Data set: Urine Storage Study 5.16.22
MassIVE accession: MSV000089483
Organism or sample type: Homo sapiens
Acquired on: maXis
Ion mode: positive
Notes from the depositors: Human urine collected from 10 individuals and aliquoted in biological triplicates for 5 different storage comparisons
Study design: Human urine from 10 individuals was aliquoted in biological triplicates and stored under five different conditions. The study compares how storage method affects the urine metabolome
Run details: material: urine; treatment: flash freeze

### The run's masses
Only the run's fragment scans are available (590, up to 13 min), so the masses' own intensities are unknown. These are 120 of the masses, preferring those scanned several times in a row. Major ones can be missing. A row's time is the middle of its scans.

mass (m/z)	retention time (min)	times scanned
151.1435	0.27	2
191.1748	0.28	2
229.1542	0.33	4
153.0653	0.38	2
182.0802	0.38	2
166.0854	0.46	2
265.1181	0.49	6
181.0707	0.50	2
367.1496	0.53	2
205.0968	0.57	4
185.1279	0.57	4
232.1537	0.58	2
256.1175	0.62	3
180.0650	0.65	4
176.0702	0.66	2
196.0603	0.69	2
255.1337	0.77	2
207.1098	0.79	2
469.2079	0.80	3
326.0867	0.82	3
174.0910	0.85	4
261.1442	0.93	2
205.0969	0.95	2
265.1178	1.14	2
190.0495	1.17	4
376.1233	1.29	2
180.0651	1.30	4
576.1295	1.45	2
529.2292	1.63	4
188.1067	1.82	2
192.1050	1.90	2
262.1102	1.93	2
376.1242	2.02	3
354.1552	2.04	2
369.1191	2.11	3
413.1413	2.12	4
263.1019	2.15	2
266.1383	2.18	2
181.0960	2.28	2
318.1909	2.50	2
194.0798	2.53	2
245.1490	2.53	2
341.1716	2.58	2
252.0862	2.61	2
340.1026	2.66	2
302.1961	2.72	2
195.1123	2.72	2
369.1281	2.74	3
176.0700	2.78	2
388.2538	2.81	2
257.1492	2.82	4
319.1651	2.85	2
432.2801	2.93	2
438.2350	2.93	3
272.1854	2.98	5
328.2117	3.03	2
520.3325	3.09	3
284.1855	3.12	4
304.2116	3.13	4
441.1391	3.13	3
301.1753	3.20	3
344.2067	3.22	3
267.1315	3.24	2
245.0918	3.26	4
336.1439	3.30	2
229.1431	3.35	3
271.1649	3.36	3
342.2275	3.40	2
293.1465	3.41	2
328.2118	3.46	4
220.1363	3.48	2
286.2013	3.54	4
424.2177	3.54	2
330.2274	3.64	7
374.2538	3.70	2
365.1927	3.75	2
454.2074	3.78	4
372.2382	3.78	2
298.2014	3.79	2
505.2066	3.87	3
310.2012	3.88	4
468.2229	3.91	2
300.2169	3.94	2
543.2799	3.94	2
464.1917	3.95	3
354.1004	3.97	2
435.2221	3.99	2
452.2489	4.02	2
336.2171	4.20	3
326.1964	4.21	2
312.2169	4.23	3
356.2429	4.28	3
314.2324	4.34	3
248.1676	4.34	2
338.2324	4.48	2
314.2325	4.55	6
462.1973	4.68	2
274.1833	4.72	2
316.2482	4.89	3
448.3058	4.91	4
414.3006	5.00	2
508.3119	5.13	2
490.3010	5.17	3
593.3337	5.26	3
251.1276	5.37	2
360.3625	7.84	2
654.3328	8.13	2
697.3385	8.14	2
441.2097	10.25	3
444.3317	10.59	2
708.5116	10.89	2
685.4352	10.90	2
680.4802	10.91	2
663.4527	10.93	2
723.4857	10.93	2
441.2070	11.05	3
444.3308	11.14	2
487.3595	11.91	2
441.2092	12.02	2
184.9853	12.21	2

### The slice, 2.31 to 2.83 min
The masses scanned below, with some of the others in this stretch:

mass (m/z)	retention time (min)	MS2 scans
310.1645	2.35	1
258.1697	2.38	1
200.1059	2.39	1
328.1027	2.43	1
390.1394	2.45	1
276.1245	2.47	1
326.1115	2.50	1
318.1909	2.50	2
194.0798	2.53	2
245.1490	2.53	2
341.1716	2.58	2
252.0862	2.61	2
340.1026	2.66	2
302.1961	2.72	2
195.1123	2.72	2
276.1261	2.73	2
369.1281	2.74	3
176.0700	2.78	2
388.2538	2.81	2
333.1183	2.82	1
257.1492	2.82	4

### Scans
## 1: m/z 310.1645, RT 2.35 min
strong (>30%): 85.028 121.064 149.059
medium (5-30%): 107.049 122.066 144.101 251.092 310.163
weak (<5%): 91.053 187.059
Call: The ion is C16H24NO5+.
Assigned peaks: 85.028 C4H5O2+; 91.053 C7H7+; 107.049 C7H7O+; 121.064 C8H9O+ (loss of C8H15NO4); 144.101 C7H14NO2+ (loss of C9H10O3); 149.059 C9H9O2+ (loss of C7H15NO3); 187.059 C8H11O5+ (loss of C8H13N); 251.092 C13H15O5+ (loss of C3H9N); 310.163 precursor

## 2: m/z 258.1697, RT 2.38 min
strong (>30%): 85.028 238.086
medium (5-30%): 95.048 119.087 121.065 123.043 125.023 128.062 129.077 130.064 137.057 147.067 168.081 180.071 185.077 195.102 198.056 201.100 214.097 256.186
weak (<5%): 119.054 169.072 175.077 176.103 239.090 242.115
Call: Best ion formula, uncertain: C13H24NO4+.
Assigned peaks: 85.028 C4H5O2+ (loss of C9H19NO2); 95.048 C6H7O+ (loss of C7H17NO3); 121.065 C8H9O+; 123.043 C7H7O2+; 125.023 C6H5O3+; 130.064 C9H8N+

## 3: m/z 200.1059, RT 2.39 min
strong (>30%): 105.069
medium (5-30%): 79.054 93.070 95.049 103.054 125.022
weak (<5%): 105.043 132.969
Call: The ion is C13H14NO+.
Assigned peaks: 79.054 C6H7+ (loss of C7H7NO); 93.070 C7H9+ (loss of C6H5NO); 95.049 C6H7O+ (loss of C7H7N); 103.054 C8H7+ (loss of C5H7NO); 105.069 C8H9+ (loss of C5H5NO)

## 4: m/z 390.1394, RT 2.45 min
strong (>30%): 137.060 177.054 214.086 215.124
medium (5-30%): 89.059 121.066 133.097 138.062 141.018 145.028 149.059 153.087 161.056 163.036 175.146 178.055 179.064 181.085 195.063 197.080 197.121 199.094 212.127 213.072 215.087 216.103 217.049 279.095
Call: Low-mass fragments fit 141.018 C6H5O4+, 137.060 C8H9O2+, 133.097 C5H13N2O2+, 89.059 C4H9O2+.

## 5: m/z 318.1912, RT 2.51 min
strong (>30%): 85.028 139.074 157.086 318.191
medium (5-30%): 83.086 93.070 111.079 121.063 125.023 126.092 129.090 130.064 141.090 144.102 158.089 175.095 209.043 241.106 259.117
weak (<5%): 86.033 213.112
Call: [M+H]+ of CAR 8:1;O2, C15H27NO6 (rule-based lipid annotation).
Assigned peaks: 83.086 C6H11+; 85.028 C4H5O2+; 93.070 C7H9+; 111.079 C7H11O+; 125.023 C6H5O3+; 126.092 C7H12NO+ (loss of C8H16O5); 129.090 C7H13O2+ (loss of C8H15NO4); 130.064 C9H8N+; 139.074 C8H11O2+ (loss of C7H17NO4); 141.090 C8H13O2+ (loss of C7H15NO4); 144.102 C7H14NO2+ (loss of C8H14O4); 157.086 C8H13O3+ (loss of C7H15NO3); 175.095 C8H15O4+ (loss of C7H13NO2); 241.106 C12H17O5+; 259.117 C12H19O6+ (loss of C3H9N); 318.191 precursor

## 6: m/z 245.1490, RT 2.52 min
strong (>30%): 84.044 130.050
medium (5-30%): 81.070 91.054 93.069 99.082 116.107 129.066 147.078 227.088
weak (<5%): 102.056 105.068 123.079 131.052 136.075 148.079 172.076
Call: Likely hexanoylglutamine, CCCCCC(=O)NC(CCC(N)=O)C(=O)O (C11H20N2O4, [M+H]+).
Assigned peaks: 81.070 C6H9+ (loss of C5H12N2O4); 84.044 C4H6NO+ (loss of C7H15NO3); 91.054 C7H7+; 93.069 C7H9+ (loss of C4H12N2O4); 116.107 C6H14NO+ (loss of C5H7NO3); 129.066 C5H9N2O2+ (loss of C6H12O2); 130.050 C5H8NO3+ (loss of C6H13NO); 136.075 C8H10NO+
Possible structures for C11H20N2O4 [M+H]+ (probability): hexanoylglutamine, CCCCCC(=O)NC(CCC(N)=O)C(=O)O, p=0.74; other, p=0.26

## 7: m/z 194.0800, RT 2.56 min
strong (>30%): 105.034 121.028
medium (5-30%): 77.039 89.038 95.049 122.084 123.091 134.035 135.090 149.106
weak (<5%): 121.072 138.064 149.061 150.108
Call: Best ion formula, uncertain: C10H12NO3+.
Assigned peaks: 77.039 C6H5+ (loss of C4H7NO3); 89.038 C7H5+ (loss of C3H7NO3); 95.049 C6H7O+ (loss of C4H5NO2); 121.028 C7H5O2+ (loss of C3H7NO)

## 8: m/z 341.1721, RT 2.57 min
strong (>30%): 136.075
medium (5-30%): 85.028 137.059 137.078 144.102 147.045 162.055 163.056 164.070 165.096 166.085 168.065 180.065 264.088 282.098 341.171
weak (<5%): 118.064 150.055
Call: Mass differences fit C3H9N to 282.098. Low-mass fragments fit 168.065 C8H10NO3+, 136.075 C8H10NO+, 85.028 C4H5O2+. Often a marker: 136.075 (tyrosine immonium); isomers are possible.

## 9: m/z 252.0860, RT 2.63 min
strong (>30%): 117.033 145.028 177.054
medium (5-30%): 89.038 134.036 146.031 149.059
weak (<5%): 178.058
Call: The ion is C12H14NO5+.
Assigned peaks: 89.038 C7H5+ (loss of C5H9NO5); 117.033 C8H5O+ (loss of C4H9NO4); 145.028 C9H5O2+ (loss of C3H9NO3); 149.059 C9H9O2+ (loss of C3H5NO3); 177.054 C10H9O3+ (loss of C2H5NO2)

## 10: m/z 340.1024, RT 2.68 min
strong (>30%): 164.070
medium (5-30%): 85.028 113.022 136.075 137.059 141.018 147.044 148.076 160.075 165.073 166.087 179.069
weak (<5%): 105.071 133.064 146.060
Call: Likely formula C15H17NO8 ([M+H]+, ion C15H18NO8+). Class: Organooxygen compounds.
Assigned peaks: 85.028 C4H5O2+; 113.022 C5H5O3+; 133.064 C9H9O+; 136.075 C8H10NO+; 137.059 C8H9O2+; 141.018 C6H5O4+ (loss of C9H13NO4); 146.060 C9H8NO+ (loss of C6H10O7); 147.044 C9H7O2+ (loss of C6H11NO6); 160.075 C10H10NO+ (loss of C5H8O7); 164.070 C9H10NO2+ (loss of C6H8O6); 179.069 C10H11O3+ (loss of C5H7NO5)

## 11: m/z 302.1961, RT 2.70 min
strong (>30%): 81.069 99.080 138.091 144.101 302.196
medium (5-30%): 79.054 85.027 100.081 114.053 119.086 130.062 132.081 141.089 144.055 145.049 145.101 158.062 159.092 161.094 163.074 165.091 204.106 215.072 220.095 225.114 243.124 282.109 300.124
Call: Best ion formula, uncertain: C15H28NO5+.
Assigned peaks: 79.054 C6H7+; 81.069 C6H9+; 85.027 C4H5O2+; 99.080 C6H11O+; 119.086 C9H11+; 132.081 C9H10N+; 138.091 C8H12NO+ (loss of C7H16O4); 144.101 C7H14NO2+ (loss of C8H14O3); 145.049 C6H9O4+ (loss of C9H19NO); 145.101 C11H13+; 163.074 C10H11O2+; 165.091 C10H13O2+; 302.196 precursor

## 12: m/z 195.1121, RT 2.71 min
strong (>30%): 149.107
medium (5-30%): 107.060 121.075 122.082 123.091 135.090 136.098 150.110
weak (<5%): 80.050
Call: Likely formula C10H14N2O2 ([M+H]+, ion C10H15N2O2+). Class: Diazines. This scan alone may not settle the call.
Assigned peaks: 107.060 C6H7N2+ (loss of C4H8O2); 121.075 C7H9N2+ (loss of C3H6O2); 123.091 C7H11N2+ (loss of C3H4O2); 149.107 C9H13N2+ (loss of CH2O2)
Possible structures for C10H14N2O2 [M+H]+ (probability): 4-(5,6-dimethylpyrazin-2-yl)butanoic acid, Cc1ncc(CCCC(=O)O)nc1C, p=0.09; Cc1cnc(C)c(CCCC(=O)O)n1 (in silico), p=0.06; Cc1cnc(CCCC(=O)O)c(C)n1 (in silico), p=0.03; other, p=0.82

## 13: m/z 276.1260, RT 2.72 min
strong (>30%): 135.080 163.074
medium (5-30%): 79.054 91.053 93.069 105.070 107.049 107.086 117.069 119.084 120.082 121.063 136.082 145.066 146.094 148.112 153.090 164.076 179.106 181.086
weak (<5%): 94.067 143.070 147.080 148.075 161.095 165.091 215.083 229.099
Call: Best ion formula, uncertain: C12H22NO4S+.
Assigned peaks: 79.054 C6H7+ (loss of C6H15NO4S); 93.069 C7H9+ (loss of C5H13NO4S); 105.070 C8H9+; 107.049 C7H7O+; 117.069 C9H9+; 119.084 C9H11+; 121.063 C8H9O+; 135.080 C9H11O+; 143.070 C7H11O3+ (loss of C5H11NOS); 147.080 C10H11O+; 153.090 C9H13O2+ (loss of C3H9NO2S); 161.095 C11H13O+; 163.074 C10H11O2+; 165.091 C10H13O2+; 179.106 C11H15O2+; 181.086 C10H13O3+

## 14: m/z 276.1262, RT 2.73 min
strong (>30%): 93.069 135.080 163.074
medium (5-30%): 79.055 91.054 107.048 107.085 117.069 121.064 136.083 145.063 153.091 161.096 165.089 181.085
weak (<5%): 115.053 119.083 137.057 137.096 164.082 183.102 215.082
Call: Best ion formula, uncertain: C12H22NO4S+.
Assigned peaks: 79.055 C6H7+ (loss of C6H15NO4S); 91.054 C7H7+; 93.069 C7H9+ (loss of C5H13NO4S); 107.048 C7H7O+; 107.085 C8H11+ (loss of C4H11NO4S); 115.053 C9H7+; 117.069 C9H9+; 121.064 C8H9O+; 135.080 C9H11O+; 137.096 C9H13O+ (loss of C3H9NO3S); 153.091 C9H13O2+ (loss of C3H9NO2S); 161.096 C11H13O+; 163.074 C10H11O2+; 181.085 C10H13O3+

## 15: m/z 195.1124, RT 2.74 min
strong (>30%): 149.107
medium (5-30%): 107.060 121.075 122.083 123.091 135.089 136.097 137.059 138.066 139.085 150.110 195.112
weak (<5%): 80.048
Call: Likely formula C10H14N2O2 ([M+H]+, ion C10H15N2O2+). Class: Diazines.
Assigned peaks: 80.048 C5H6N+ (loss of C5H9NO2); 107.060 C6H7N2+ (loss of C4H8O2); 121.075 C7H9N2+ (loss of C3H6O2); 122.083 C7H10N2+•; 123.091 C7H11N2+ (loss of C3H4O2); 137.059 C8H9O2+ (loss of C2H6N2); 139.085 C7H11N2O+ (loss of C3H4O); 149.107 C9H13N2+ (loss of CH2O2); 195.112 precursor
Possible structures for C10H14N2O2 [M+H]+ (probability): 4-(5,6-dimethylpyrazin-2-yl)butanoic acid, Cc1ncc(CCCC(=O)O)nc1C, p=0.10; Cc1cnc(C)c(CCCC(=O)O)n1 (in silico), p=0.07; Cc1cnc(CCCC(=O)O)c(C)n1 (in silico), p=0.04; other, p=0.79

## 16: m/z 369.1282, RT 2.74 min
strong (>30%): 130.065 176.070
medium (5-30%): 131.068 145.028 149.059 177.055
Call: Likely formula C16H17NO8 ([M+NH4]+, ion C16H21N2O8+).
Assigned peaks: 130.065 C9H8N+; 145.028 C9H5O2+; 149.059 C9H9O2+; 176.070 C10H10NO2+ (loss of C6H11NO6)
Possible structures for C16H17NO8 [M+NH4]+ (probability): Indolylacetylglucuronide, O=C(Cc1c[nH]c2ccccc12)OC1OC(C(=O)O)C(O)C(O)C1O, p=0.13; O=C(O)Cc1cn(C2OC(C(=O)O)C(O)C(O)C2O)c2ccccc12 (in silico), p=0.04; other, p=0.83

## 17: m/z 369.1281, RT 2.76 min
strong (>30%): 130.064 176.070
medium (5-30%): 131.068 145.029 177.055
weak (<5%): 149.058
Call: Likely formula C16H17NO8 ([M+NH4]+, ion C16H21N2O8+).
Assigned peaks: 130.064 C9H8N+; 145.029 C9H5O2+; 149.058 C9H9O2+; 176.070 C10H10NO2+ (loss of C6H11NO6); 177.055 C10H9O3+ (loss of C6H12N2O5)
Possible structures for C16H17NO8 [M+NH4]+ (probability): Indolylacetylglucuronide, O=C(Cc1c[nH]c2ccccc12)OC1OC(C(=O)O)C(O)C(O)C1O, p=0.13; O=C(O)Cc1cn(C2OC(C(=O)O)C(O)C(O)C2O)c2ccccc12 (in silico), p=0.04; other, p=0.83

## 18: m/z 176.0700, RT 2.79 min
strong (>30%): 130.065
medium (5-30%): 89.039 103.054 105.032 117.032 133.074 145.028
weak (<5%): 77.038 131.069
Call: The ion is C10H10NO2+. Class: Indoles and derivatives.
Assigned peaks: 77.038 C6H5+ (loss of C4H5NO2); 89.039 C7H5+ (loss of C3H5NO2); 103.054 C8H7+ (loss of C2H3NO2); 105.032 C7H5O+ (loss of C3H5NO); 117.032 C8H5O+ (loss of C2H5NO); 130.065 C9H8N+ (loss of CH2O2); 145.028 C9H5O2+ (loss of CH5N)

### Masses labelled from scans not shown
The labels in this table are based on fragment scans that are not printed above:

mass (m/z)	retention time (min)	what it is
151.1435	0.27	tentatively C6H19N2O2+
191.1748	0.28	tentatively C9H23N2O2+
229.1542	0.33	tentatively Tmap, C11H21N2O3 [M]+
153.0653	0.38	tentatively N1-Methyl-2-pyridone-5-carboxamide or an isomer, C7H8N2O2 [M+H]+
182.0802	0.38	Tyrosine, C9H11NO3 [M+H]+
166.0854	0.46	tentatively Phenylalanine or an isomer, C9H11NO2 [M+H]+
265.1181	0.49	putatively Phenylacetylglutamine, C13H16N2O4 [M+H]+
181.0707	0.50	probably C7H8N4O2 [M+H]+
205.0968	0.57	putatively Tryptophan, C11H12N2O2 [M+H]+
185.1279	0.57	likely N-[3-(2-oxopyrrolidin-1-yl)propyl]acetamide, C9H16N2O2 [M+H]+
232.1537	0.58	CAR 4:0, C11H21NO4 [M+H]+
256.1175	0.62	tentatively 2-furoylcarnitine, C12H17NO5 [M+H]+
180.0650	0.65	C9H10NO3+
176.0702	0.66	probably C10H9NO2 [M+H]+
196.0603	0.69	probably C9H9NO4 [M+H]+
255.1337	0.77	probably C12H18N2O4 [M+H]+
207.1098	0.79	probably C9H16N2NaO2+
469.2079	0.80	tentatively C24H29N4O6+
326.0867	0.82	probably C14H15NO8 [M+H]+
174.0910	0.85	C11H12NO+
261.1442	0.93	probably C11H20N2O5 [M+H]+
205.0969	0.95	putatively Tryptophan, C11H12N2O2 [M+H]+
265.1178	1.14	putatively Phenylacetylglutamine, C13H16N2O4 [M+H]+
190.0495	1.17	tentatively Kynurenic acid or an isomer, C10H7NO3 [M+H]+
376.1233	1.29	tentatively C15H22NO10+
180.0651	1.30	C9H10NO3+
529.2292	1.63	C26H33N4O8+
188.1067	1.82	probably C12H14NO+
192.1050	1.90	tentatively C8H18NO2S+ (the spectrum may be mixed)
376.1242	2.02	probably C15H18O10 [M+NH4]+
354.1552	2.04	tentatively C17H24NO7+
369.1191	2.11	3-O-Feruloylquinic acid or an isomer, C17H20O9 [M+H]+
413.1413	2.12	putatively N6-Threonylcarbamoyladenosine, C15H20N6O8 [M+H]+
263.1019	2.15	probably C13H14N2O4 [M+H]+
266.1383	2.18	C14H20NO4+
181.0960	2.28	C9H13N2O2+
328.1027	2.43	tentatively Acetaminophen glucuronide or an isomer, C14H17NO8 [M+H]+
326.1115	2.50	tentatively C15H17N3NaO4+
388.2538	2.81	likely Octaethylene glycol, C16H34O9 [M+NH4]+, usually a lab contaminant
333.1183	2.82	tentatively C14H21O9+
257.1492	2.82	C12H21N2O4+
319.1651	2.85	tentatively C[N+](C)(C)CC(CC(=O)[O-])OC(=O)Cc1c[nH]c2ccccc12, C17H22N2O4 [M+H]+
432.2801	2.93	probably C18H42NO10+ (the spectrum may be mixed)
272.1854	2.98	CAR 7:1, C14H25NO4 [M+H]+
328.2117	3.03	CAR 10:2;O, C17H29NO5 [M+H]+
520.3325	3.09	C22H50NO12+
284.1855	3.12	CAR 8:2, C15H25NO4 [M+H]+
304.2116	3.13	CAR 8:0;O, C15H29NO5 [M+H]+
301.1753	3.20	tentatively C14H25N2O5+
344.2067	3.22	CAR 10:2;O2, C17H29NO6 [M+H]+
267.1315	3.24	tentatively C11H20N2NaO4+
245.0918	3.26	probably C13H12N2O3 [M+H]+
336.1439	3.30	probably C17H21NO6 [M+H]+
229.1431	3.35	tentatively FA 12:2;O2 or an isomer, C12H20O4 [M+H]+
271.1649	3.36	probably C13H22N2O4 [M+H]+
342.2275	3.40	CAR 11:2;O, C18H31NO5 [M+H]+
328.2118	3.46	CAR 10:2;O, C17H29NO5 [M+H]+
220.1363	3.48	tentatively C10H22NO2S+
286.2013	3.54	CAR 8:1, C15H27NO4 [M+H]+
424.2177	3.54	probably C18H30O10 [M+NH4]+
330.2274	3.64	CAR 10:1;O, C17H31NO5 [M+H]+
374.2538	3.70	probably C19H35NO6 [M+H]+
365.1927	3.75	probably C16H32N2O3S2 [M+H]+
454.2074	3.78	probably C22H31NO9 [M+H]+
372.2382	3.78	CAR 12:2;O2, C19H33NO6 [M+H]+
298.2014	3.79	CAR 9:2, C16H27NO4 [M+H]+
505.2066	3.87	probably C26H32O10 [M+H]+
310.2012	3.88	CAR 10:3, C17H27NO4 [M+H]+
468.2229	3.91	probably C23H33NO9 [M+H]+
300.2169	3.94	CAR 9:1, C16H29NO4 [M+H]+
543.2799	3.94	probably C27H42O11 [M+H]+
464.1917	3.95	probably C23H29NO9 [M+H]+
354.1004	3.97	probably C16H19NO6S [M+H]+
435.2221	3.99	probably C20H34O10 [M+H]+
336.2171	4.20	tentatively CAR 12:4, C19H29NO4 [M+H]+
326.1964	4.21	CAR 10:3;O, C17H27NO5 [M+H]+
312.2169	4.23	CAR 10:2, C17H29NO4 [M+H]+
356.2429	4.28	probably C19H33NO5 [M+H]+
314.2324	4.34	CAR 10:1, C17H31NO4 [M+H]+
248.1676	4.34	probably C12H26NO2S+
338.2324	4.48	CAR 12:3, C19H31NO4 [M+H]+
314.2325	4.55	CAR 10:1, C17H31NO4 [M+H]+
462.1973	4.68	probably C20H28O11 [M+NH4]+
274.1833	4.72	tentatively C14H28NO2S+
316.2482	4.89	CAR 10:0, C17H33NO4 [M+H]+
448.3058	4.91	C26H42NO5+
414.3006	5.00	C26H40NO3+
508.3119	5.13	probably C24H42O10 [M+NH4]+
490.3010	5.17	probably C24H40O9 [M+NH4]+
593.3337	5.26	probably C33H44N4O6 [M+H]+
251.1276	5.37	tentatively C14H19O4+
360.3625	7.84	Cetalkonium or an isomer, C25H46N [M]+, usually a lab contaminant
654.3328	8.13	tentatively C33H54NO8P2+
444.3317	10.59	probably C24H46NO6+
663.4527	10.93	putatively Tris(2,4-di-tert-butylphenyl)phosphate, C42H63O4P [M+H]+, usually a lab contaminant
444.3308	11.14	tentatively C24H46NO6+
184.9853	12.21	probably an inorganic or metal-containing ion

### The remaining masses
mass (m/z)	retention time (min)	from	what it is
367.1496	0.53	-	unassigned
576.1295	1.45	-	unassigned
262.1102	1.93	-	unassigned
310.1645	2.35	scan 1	C16H24NO5+
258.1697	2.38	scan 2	tentatively C13H24NO4+
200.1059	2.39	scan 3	C13H14NO+
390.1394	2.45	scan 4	unassigned
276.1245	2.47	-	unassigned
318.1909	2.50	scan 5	CAR 8:1;O2, C15H27NO6 [M+H]+
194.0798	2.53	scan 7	tentatively C10H12NO3+
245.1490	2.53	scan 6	likely hexanoylglutamine, C11H20N2O4 [M+H]+
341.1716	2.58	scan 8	unassigned
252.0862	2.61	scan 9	C12H14NO5+
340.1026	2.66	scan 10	probably C15H17NO8 [M+H]+
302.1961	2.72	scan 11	tentatively C15H28NO5+
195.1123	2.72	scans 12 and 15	probably C10H14N2O2 [M+H]+
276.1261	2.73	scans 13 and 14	tentatively C12H22NO4S+
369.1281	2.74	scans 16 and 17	probably C16H17NO8 [M+NH4]+
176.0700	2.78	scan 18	C10H10NO2+
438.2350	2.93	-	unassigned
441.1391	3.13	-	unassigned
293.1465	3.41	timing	probably [M+Na]+ of the molecule that gives 271.1649 (C13H22N2O4)
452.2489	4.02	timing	probably [M+NH4]+ of the molecule that gives 435.2221 (C20H34O10)
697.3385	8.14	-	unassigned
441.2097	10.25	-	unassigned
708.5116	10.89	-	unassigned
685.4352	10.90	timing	probably [M+Na]+ of the molecule that gives 663.4527 (putatively Tris(2,4-di-tert-butylphenyl)phosphate), usually a lab contaminant
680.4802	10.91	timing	probably [M+NH4]+ of the molecule that gives 663.4527 (putatively Tris(2,4-di-tert-butylphenyl)phosphate), usually a lab contaminant
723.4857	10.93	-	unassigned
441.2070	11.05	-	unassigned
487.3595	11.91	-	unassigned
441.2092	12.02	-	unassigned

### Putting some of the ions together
- At 3.36 min, 2 masses probably come from one molecule, C13H22N2O4: 271.1649 [M+H]+ and 293.1465 [M+Na]+.
- At 3.99 min, 2 masses probably come from one molecule, C20H34O10: 435.2221 [M+H]+ and 452.2489 [M+NH4]+.
- At 10.93 min, 3 masses probably come from one molecule, putatively Tris(2,4-di-tert-butylphenyl)phosphate (C42H63O4P), usually a lab contaminant: 663.4527 [M+H]+, 685.4352 [M+Na]+ and 680.4802 [M+NH4]+.